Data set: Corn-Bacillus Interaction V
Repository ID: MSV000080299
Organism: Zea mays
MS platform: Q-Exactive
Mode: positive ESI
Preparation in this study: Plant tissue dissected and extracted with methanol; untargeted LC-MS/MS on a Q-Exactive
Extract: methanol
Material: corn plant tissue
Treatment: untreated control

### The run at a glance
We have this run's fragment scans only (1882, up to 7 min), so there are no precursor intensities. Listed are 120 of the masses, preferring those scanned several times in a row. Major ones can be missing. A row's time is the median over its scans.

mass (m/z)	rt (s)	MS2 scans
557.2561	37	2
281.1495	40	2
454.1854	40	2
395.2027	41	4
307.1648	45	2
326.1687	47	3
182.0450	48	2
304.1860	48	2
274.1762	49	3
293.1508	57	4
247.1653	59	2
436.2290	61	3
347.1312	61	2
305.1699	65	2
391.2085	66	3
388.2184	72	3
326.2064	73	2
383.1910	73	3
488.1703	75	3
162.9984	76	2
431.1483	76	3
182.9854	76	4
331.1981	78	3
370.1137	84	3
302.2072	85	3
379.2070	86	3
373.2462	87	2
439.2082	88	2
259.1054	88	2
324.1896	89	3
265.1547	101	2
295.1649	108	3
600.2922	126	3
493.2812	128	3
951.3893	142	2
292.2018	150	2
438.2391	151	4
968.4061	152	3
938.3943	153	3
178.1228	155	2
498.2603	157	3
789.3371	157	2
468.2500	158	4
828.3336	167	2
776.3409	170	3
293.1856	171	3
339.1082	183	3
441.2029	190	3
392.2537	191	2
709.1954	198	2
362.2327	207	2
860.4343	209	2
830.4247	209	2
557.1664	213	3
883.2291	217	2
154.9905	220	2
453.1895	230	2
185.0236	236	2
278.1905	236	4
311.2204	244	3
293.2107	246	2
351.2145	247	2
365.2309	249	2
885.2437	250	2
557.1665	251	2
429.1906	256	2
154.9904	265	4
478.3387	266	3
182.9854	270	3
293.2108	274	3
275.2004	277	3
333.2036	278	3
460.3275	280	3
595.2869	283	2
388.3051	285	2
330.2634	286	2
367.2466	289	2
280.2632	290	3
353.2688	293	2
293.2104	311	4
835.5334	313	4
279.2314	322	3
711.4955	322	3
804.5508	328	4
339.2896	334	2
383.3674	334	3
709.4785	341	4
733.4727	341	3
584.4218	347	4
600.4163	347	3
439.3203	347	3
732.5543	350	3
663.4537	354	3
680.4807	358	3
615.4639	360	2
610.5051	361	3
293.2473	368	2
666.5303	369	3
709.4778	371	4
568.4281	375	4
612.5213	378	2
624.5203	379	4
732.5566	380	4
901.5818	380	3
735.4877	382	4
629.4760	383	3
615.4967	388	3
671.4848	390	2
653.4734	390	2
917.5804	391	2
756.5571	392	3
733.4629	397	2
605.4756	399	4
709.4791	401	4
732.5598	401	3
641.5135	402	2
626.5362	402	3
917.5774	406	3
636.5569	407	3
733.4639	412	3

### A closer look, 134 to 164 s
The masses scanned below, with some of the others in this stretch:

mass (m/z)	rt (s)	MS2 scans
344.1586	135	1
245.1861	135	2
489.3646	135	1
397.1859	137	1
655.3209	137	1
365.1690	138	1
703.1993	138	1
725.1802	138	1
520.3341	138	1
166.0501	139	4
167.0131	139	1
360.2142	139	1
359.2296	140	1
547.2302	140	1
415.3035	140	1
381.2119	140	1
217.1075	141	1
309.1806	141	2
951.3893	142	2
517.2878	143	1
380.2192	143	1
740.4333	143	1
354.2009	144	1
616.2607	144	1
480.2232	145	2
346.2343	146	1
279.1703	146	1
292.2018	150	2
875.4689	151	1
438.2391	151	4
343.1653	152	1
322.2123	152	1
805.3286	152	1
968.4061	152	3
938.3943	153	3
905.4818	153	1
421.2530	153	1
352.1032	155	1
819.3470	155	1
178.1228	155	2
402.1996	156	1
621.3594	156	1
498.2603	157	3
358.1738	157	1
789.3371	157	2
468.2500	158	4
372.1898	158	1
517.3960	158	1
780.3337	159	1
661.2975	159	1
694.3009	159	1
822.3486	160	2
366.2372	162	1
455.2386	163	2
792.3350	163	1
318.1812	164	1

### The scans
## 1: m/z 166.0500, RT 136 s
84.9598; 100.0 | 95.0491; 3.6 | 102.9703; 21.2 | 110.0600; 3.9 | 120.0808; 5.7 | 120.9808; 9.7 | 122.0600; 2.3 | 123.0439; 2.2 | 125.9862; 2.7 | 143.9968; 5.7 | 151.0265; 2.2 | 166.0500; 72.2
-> Reads as calcium adduct ion (CaC2H12N3O3+). Confidence 0.59.

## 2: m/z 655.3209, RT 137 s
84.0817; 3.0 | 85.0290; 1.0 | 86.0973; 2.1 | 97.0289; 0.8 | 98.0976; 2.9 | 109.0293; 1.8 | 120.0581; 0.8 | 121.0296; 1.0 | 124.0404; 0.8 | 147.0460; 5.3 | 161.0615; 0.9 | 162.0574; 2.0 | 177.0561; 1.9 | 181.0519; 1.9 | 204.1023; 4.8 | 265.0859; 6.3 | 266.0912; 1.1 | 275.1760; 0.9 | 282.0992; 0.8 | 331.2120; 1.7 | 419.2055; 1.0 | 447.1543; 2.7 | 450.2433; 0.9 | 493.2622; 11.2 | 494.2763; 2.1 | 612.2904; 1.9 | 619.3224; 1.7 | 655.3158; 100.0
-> Low-mass fragments fit 109.0293 C6H5O2+, 97.0289 C5H5O2+, 86.0973 C5H12N+, 85.0290 C4H5O2+, 84.0817 C5H10N+. No confident formula. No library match.

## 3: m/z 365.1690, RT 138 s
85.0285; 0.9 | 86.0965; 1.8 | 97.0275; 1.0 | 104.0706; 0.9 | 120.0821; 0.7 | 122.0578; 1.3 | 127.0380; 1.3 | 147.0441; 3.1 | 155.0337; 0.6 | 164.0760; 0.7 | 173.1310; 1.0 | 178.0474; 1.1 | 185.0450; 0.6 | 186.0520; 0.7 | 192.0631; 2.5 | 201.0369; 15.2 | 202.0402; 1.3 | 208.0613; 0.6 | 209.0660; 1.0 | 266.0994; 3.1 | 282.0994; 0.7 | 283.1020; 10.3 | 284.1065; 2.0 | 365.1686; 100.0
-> Low-mass fragments fit 104.0706 C4H10NO2+, 86.0965 C5H12N+, 85.0285 C4H5O2+. No confident formula. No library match.

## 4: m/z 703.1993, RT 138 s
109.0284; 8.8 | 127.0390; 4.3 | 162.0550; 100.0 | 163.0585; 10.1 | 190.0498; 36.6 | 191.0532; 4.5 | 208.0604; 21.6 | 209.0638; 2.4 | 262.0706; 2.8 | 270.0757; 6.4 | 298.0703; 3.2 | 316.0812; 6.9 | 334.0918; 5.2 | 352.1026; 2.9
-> Ranked ion formulas (unconfirmed): C29H39N2O16S+ 0.12. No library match.

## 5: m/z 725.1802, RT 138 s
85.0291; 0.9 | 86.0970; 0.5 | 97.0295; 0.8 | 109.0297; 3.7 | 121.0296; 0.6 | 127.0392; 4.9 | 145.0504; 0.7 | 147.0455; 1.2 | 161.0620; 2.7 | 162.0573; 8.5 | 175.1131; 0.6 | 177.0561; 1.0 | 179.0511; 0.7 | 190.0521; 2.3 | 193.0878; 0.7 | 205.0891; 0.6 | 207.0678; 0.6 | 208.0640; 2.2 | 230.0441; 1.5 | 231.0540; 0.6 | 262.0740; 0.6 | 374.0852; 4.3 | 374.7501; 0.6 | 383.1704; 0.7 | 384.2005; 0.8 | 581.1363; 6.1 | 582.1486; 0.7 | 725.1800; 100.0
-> Low-mass fragments fit 86.0970 C5H12N+, 85.0291 C4H5O2+. No confident formula. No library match.

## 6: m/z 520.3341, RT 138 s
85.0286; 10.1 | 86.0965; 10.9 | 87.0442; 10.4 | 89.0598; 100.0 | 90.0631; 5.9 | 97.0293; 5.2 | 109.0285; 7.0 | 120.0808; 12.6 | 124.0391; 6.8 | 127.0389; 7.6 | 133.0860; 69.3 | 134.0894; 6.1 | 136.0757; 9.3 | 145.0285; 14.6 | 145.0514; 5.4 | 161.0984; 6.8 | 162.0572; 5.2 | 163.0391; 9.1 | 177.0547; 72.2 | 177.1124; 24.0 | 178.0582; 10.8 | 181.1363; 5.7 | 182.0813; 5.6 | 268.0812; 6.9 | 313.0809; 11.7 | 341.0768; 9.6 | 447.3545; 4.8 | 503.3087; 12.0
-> [M+NH4]+ of C22H46O12, probably undecaethylene glycol, OCCOCCOCCOCCOCCOCCOCCOCCOCCOCCOCCO. Confidence 0.87. Likely class: Organooxygen compounds.
Annotated peaks: 503.3087: C22H47O12+; 182.0813: C9H12NO3+; 177.1124: C8H17O4+; 177.0547: C10H9O3+; 163.0391: C9H7O3+; 145.0285: C9H5O2+; 133.0860: C6H13O3+; 127.0389: C6H7O3+; 109.0285: C6H5O2+; 97.0293: C5H5O2+; 89.0598: C4H9O2+; 87.0442: C4H7O2+; 85.0286: C4H5O2+
Chance of each structure for C22H46O12 [M+NH4]+: 0.87 undecaethylene glycol, OCCOCCOCCOCCOCCOCCOCCOCCOCCOCCOCCO; 0.13 other

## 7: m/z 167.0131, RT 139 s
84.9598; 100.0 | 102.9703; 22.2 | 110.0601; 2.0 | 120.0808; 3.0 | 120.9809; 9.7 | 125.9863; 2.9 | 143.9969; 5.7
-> Likely inorganic or metal-containing ion. Confidence 0.80.

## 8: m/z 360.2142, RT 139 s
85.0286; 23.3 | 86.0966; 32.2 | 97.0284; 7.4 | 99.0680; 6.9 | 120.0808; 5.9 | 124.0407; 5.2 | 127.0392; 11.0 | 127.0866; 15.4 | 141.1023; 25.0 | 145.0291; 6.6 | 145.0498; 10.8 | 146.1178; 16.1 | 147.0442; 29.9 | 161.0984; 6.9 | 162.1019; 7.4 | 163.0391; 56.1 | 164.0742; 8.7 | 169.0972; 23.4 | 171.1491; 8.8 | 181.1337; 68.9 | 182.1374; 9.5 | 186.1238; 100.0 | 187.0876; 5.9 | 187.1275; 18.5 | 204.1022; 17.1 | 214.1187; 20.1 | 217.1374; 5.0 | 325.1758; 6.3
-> Low-mass fragments fit 162.1019 C9H12N3+, 146.1178 C7H16NO2+, 127.0392 C6H7O3+, 120.0808 C8H10N+, 86.0966 C5H12N+, 85.0286 C4H5O2+. No confident formula. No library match.

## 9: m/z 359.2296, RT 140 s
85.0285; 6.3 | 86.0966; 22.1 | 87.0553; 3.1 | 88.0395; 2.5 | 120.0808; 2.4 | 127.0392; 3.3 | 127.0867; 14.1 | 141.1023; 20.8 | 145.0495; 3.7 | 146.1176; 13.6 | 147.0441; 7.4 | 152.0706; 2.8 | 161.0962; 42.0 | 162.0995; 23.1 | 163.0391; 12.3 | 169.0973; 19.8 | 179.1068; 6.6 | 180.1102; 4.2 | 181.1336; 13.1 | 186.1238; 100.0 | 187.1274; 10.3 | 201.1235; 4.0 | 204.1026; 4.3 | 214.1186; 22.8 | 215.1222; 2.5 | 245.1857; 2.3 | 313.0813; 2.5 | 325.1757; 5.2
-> Low-mass fragments fit 86.0966 C5H12N+, 85.0285 C4H5O2+. Ranked ion formulas (unconfirmed): C16H31N4O5+ 0.09. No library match.

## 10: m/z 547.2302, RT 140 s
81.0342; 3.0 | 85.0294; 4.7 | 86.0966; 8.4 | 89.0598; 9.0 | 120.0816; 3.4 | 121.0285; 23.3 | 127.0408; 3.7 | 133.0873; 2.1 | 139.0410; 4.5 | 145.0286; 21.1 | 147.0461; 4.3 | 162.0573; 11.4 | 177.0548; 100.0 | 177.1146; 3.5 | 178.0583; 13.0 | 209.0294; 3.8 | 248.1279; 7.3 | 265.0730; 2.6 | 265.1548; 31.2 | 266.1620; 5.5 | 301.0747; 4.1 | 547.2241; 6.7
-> C27H35N2O10+; most likely C27H34N2O10 as [M+H]+. No structure assigned. Confidence 0.96.
Annotated peaks: 547.2241: C27H35N2O10+ (precursor); 265.1548: C14H21N2O3+; 248.1279: C14H18NO3+; 177.0548: C10H9O3+; 145.0286: C9H5O2+; 121.0285: C7H5O2+; 89.0598: C4H9O2+; 86.0966: C5H12N+; 85.0294: C4H5O2+
Chance of each structure for C27H34N2O10 [M+H]+: 0.20 COc1cc(C=CC(=O)NCCCCN)ccc1OC1OC(COC(=O)c2ccc(O)cc2)C(O)C(O)C1O (in silico); 0.80 other

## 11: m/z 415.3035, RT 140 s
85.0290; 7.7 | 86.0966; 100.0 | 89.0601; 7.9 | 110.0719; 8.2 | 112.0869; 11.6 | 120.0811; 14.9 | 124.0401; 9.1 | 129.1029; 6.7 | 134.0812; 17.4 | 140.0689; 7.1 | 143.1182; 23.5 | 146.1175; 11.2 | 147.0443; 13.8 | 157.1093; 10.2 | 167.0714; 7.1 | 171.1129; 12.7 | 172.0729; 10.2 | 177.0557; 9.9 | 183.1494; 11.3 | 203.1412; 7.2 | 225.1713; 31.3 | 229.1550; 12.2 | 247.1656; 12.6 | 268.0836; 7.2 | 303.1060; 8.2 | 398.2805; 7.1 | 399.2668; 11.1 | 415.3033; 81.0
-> Low-mass fragments fit 143.1182 C7H15N2O+, 134.0812 C5H12NO3+, 129.1029 C6H13N2O+, 124.0401 C6H6NO2+, 120.0811 C8H10N+, 112.0869 C5H10N3+, 89.0601 C4H9O2+, 86.0966 C5H12N+, 85.0290 C4H5O2+. Ranked ion formulas (unconfirmed): C19H39N6O4+ 0.29. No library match.

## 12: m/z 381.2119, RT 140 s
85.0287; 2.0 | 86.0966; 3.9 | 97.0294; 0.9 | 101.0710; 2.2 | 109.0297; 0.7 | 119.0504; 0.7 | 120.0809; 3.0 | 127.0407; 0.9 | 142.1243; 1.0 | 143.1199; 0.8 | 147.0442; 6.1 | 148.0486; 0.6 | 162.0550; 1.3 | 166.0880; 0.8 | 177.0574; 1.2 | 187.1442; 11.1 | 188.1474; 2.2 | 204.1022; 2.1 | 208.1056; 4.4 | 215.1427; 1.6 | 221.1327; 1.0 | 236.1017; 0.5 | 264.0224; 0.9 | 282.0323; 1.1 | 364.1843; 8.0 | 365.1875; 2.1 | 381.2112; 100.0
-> Mass differences fit NH3 to 364.1843. Low-mass fragments fit 120.0809 C8H10N+, 101.0710 C4H9N2O+, 97.0294 C5H5O2+, 86.0966 C5H12N+, 85.0287 C4H5O2+. No confident formula. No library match.

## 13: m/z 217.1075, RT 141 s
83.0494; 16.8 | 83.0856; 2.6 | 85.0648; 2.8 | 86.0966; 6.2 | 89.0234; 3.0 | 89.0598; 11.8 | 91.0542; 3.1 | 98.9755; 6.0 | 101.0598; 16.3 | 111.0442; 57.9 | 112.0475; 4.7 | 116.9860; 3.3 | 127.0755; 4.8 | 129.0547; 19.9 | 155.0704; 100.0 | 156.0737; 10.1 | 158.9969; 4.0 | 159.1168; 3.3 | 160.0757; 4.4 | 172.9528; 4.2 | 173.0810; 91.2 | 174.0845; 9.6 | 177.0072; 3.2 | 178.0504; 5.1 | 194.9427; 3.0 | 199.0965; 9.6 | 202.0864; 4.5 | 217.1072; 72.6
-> [M+H]+ of C10H16O5; best candidate, uncertain: Lactone G (AA-DEG), O=C1CCCCC(=O)OCCOCCO1. Confidence 0.62.
Annotated peaks: 217.1072: C10H17O5+ (precursor); 199.0965: C10H15O4+; 173.0810: C8H13O4+; 155.0704: C8H11O3+; 129.0547: C6H9O3+; 127.0755: C7H11O2+; 111.0442: C6H7O2+; 101.0598: C5H9O2+; 89.0598: C4H9O2+; 83.0494: C5H7O+
Chance of each structure for C10H16O5 [M+H]+: 0.62 Lactone G (AA-DEG), O=C1CCCCC(=O)OCCOCCO1; 0.38 other

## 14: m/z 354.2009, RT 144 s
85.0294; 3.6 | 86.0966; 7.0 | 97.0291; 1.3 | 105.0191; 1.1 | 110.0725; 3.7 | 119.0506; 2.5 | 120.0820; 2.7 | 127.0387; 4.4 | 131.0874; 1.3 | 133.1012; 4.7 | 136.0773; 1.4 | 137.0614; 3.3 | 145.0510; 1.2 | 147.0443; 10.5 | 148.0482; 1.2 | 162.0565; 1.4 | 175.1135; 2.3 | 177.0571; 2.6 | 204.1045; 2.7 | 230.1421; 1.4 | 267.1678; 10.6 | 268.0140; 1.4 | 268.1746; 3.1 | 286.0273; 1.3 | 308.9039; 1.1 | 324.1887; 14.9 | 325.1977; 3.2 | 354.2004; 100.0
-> C15H29N3NaO5+; most likely C15H29N3O5 as [M+Na]+. No structure assigned. This ion alone may not settle the call. Confidence 0.92.
Annotated peaks: 354.2004: C15H29N3NaO5+ (precursor); 324.1887: C14H27N3NaO4+; 267.1678: C12H24N2NaO3+; 147.0443: C9H7O2+; 133.1012: C10H13+; 127.0387: C6H7O3+; 105.0191: C3H5O4+; 97.0291: C5H5O2+; 86.0966: C5H12N+; 85.0294: C4H5O2+

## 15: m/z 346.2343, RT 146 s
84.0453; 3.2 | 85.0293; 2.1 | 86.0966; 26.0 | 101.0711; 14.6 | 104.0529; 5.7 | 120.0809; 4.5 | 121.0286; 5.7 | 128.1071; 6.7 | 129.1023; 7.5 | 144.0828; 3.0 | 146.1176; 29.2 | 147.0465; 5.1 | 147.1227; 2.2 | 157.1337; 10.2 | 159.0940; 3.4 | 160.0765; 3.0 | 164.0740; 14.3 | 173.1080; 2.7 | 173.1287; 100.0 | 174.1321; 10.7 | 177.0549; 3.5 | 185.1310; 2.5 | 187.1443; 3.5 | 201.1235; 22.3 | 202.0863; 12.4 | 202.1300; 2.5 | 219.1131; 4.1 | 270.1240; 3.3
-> C16H32N3O5+; most likely C16H31N3O5 as [M+H]+. No structure assigned. Confidence 0.90.
Annotated peaks: 201.1235: C9H17N2O3+; 173.1287: C8H17N2O2+; 157.1337: C8H17N2O+; 146.1176: C7H16NO2+; 129.1023: C6H13N2O+; 128.1071: C7H14NO+; 121.0286: C7H5O2+; 120.0809: C8H10N+; 101.0711: C4H9N2O+; 86.0966: C5H12N+

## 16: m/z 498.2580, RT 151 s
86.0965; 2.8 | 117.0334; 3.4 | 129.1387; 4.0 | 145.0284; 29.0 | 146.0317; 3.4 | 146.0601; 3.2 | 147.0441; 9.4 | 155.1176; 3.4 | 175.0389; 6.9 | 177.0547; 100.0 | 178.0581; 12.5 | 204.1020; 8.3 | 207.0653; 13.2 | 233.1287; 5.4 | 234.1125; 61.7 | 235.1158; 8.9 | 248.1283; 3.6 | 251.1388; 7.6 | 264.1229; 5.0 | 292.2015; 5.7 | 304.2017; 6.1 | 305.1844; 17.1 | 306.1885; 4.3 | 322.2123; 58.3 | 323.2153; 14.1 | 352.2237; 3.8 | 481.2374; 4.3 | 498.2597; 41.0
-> C27H36N3O6+; most likely C27H35N3O6 as [M+H]+. No structure assigned. Confidence 0.97.
Annotated peaks: 498.2597: C27H36N3O6+ (precursor); 322.2123: C17H28N3O3+; 305.1844: C17H25N2O3+; 304.2017: C17H26N3O2+; 292.2015: C16H26N3O2+; 264.1229: C14H18NO4+; 251.1388: C13H19N2O3+; 234.1125: C13H16NO3+; 233.1287: C13H17N2O2+; 207.0653: C11H11O4+; 204.1020: C12H14NO2+; 177.0547: C10H9O3+; 175.0389: C10H7O3+; 147.0441: C9H7O2+; 145.0284: C9H5O2+; 129.1387: C7H17N2+
Chance of each structure for C27H35N3O6 [M+H]+: 0.12 Di-feruloyl-spermidine, COc1cc(C=CC(=O)NCCCCNCCCNC(=O)C=Cc2ccc(O)c(OC)c2)ccc1O; 0.08 COc1cc(C=CC(=O)NCCCN(CCCCN)C(=O)C=Cc2ccc(O)c(OC)c2)ccc1O; 0.80 other

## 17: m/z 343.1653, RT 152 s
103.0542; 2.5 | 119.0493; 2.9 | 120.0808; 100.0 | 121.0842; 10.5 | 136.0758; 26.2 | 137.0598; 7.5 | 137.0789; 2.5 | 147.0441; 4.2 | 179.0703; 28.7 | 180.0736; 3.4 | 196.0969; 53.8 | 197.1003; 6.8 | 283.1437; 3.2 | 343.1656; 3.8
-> C19H23N2O4+; most likely C19H22N2O4 as [M+H]+. No structure assigned. Confidence 0.97. Likely class: Carboxylic acids and derivatives.
Annotated peaks: 343.1656: C19H23N2O4+ (precursor); 196.0969: C10H14NO3+; 179.0703: C10H11O3+; 147.0441: C9H7O2+; 137.0598: C8H9O2+; 136.0758: C8H10NO+; 120.0808: C8H10N+
Chance of each structure for C19H22N2O4 [M+H]+: 0.19 COC(=O)C(Cc1ccc(O)cc1)NC(=O)C(N)Cc1ccccc1 (in silico); 0.81 other

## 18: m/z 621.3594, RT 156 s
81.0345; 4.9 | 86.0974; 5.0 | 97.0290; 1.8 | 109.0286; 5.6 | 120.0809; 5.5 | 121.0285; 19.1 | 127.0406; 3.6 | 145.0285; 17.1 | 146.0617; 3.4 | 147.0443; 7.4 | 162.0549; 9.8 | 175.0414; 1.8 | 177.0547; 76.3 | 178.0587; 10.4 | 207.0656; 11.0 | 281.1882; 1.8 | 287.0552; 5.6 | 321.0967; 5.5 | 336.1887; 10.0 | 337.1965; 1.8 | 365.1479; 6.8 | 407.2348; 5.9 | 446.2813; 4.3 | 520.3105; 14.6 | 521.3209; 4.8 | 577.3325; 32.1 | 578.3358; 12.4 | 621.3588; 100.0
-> Low-mass fragments fit 120.0809 C8H10N+, 86.0974 C5H12N+, 81.0345 C5H5O+. No confident formula. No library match.

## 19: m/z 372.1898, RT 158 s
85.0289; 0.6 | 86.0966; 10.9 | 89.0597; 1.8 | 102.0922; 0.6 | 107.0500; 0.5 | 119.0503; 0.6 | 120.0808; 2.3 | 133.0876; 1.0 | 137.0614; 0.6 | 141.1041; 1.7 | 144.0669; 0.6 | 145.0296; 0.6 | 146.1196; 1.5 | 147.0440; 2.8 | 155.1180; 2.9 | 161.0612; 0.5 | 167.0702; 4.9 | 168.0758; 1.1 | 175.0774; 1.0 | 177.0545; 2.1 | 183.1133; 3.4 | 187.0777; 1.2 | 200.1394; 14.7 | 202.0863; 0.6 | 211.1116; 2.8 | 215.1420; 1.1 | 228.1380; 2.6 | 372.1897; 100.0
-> C18H27N3NaO4+; most likely C18H27N3O4 as [M+Na]+. No structure assigned. This ion alone may not settle the call. Confidence 0.93.
Annotated peaks: 372.1897: C18H27N3NaO4+ (precursor); 228.1380: C15H18NO+; 211.1116: C15H15O+; 200.1394: C9H18N3O2+; 183.1133: C9H15N2O2+; 177.0545: C10H9O3+; 167.0702: C9H11O3+; 155.1180: C8H15N2O+; 147.0440: C9H7O2+; 120.0808: C8H10N+; 102.0922: C5H12NO+; 86.0966: C5H12N+; 85.0289: C4H5O2+

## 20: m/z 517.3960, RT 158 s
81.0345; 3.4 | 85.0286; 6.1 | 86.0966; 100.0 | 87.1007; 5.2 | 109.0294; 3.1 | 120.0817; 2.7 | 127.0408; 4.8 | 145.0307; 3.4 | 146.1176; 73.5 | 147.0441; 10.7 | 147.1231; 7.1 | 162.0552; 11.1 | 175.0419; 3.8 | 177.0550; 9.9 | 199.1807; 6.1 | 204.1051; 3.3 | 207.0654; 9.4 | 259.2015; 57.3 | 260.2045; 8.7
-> Composition C26H53N4O6+; not identified further. Confidence 0.98. Likely class: Carboxylic acids and derivatives.
Annotated peaks: 259.2015: C13H27N2O3+; 199.1807: C11H23N2O+; 177.0550: C10H9O3+; 162.0552: C9H8NO2+; 147.0441: C9H7O2+; 146.1176: C7H16NO2+; 86.0966: C5H12N+; 85.0286: C4H5O2+

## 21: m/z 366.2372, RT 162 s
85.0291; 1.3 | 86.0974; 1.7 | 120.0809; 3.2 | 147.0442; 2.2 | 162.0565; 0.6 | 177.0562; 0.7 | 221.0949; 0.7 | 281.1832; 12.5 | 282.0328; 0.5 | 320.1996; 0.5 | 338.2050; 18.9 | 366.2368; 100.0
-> C17H33N3NaO4+; most likely C17H33N3O4 as [M+Na]+. No structure assigned. Confidence 0.93. Likely class: Polypeptides. This ion alone may not settle the call.
Annotated peaks: 366.2368: C17H33N3NaO4+ (precursor); 338.2050: C15H29N3NaO4+; 281.1832: C13H26N2NaO3+; 147.0442: C9H7O2+; 120.0809: C8H10N+; 86.0974: C5H12N+; 85.0291: C4H5O2+

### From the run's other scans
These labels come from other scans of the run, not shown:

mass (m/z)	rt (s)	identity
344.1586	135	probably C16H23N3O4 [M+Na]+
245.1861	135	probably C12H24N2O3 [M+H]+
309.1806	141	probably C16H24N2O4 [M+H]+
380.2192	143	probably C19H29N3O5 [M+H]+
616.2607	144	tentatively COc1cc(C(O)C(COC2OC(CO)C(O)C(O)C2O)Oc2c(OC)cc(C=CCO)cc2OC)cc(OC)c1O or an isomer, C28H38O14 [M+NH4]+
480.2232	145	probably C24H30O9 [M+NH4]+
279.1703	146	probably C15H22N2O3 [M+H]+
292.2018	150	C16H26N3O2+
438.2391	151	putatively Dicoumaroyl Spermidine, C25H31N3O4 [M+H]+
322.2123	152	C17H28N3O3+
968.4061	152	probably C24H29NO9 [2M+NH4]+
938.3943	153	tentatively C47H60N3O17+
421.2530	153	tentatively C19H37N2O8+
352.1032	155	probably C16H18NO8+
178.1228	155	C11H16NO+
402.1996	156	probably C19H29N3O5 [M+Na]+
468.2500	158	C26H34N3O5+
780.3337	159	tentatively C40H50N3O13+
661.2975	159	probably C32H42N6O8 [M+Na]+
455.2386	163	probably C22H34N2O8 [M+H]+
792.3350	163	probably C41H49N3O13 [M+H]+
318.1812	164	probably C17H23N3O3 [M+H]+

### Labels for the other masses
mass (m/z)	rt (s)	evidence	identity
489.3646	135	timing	probably [2M+H]+ of the molecule that gives 245.1861 (C12H24N2O3)
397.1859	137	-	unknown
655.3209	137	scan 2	unknown
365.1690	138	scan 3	unknown
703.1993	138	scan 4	unknown
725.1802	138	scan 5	unknown
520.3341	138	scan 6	likely undecaethylene glycol, C22H46O12 [M+NH4]+, usually a lab contaminant
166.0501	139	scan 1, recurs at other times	probably a calcium adduct ion (perhaps background, or a peak's tail)
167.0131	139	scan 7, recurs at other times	probably an inorganic or metal-containing ion (perhaps background, or a peak's tail)
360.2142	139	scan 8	unknown
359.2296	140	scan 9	unknown
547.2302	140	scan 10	probably C27H34N2O10 [M+H]+
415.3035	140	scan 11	unknown
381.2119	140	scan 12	unknown
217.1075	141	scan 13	tentatively Lactone G (AA-DEG), C10H16O5 [M+H]+, usually a lab contaminant
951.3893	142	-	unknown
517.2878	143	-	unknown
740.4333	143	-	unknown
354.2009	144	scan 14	probably C15H29N3O5 [M+Na]+
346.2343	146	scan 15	probably C16H31N3O5 [M+H]+
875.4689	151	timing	probably [2M+H]+ of the molecule that gives 438.2391 (putatively Dicoumaroyl Spermidine)
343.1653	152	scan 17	probably C19H22N2O4 [M+H]+
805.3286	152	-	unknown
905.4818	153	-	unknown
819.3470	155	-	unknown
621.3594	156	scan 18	unknown
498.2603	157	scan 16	probably C27H35N3O6 [M+H]+
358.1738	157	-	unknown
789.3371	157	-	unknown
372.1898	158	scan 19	probably C18H27N3O4 [M+Na]+
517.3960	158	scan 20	C26H53N4O6+
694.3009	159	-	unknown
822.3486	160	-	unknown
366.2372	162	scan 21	probably C17H33N3O4 [M+Na]+

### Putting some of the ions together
- At 135 s, 2 masses probably come from one molecule, C12H24N2O3: 245.1861 [M+H]+ and 489.3646 [2M+H]+.
- At 151 s, 2 masses probably come from one molecule, putatively Dicoumaroyl Spermidine (C25H31N3O4): 438.2391 [M+H]+ and 875.4689 [2M+H]+.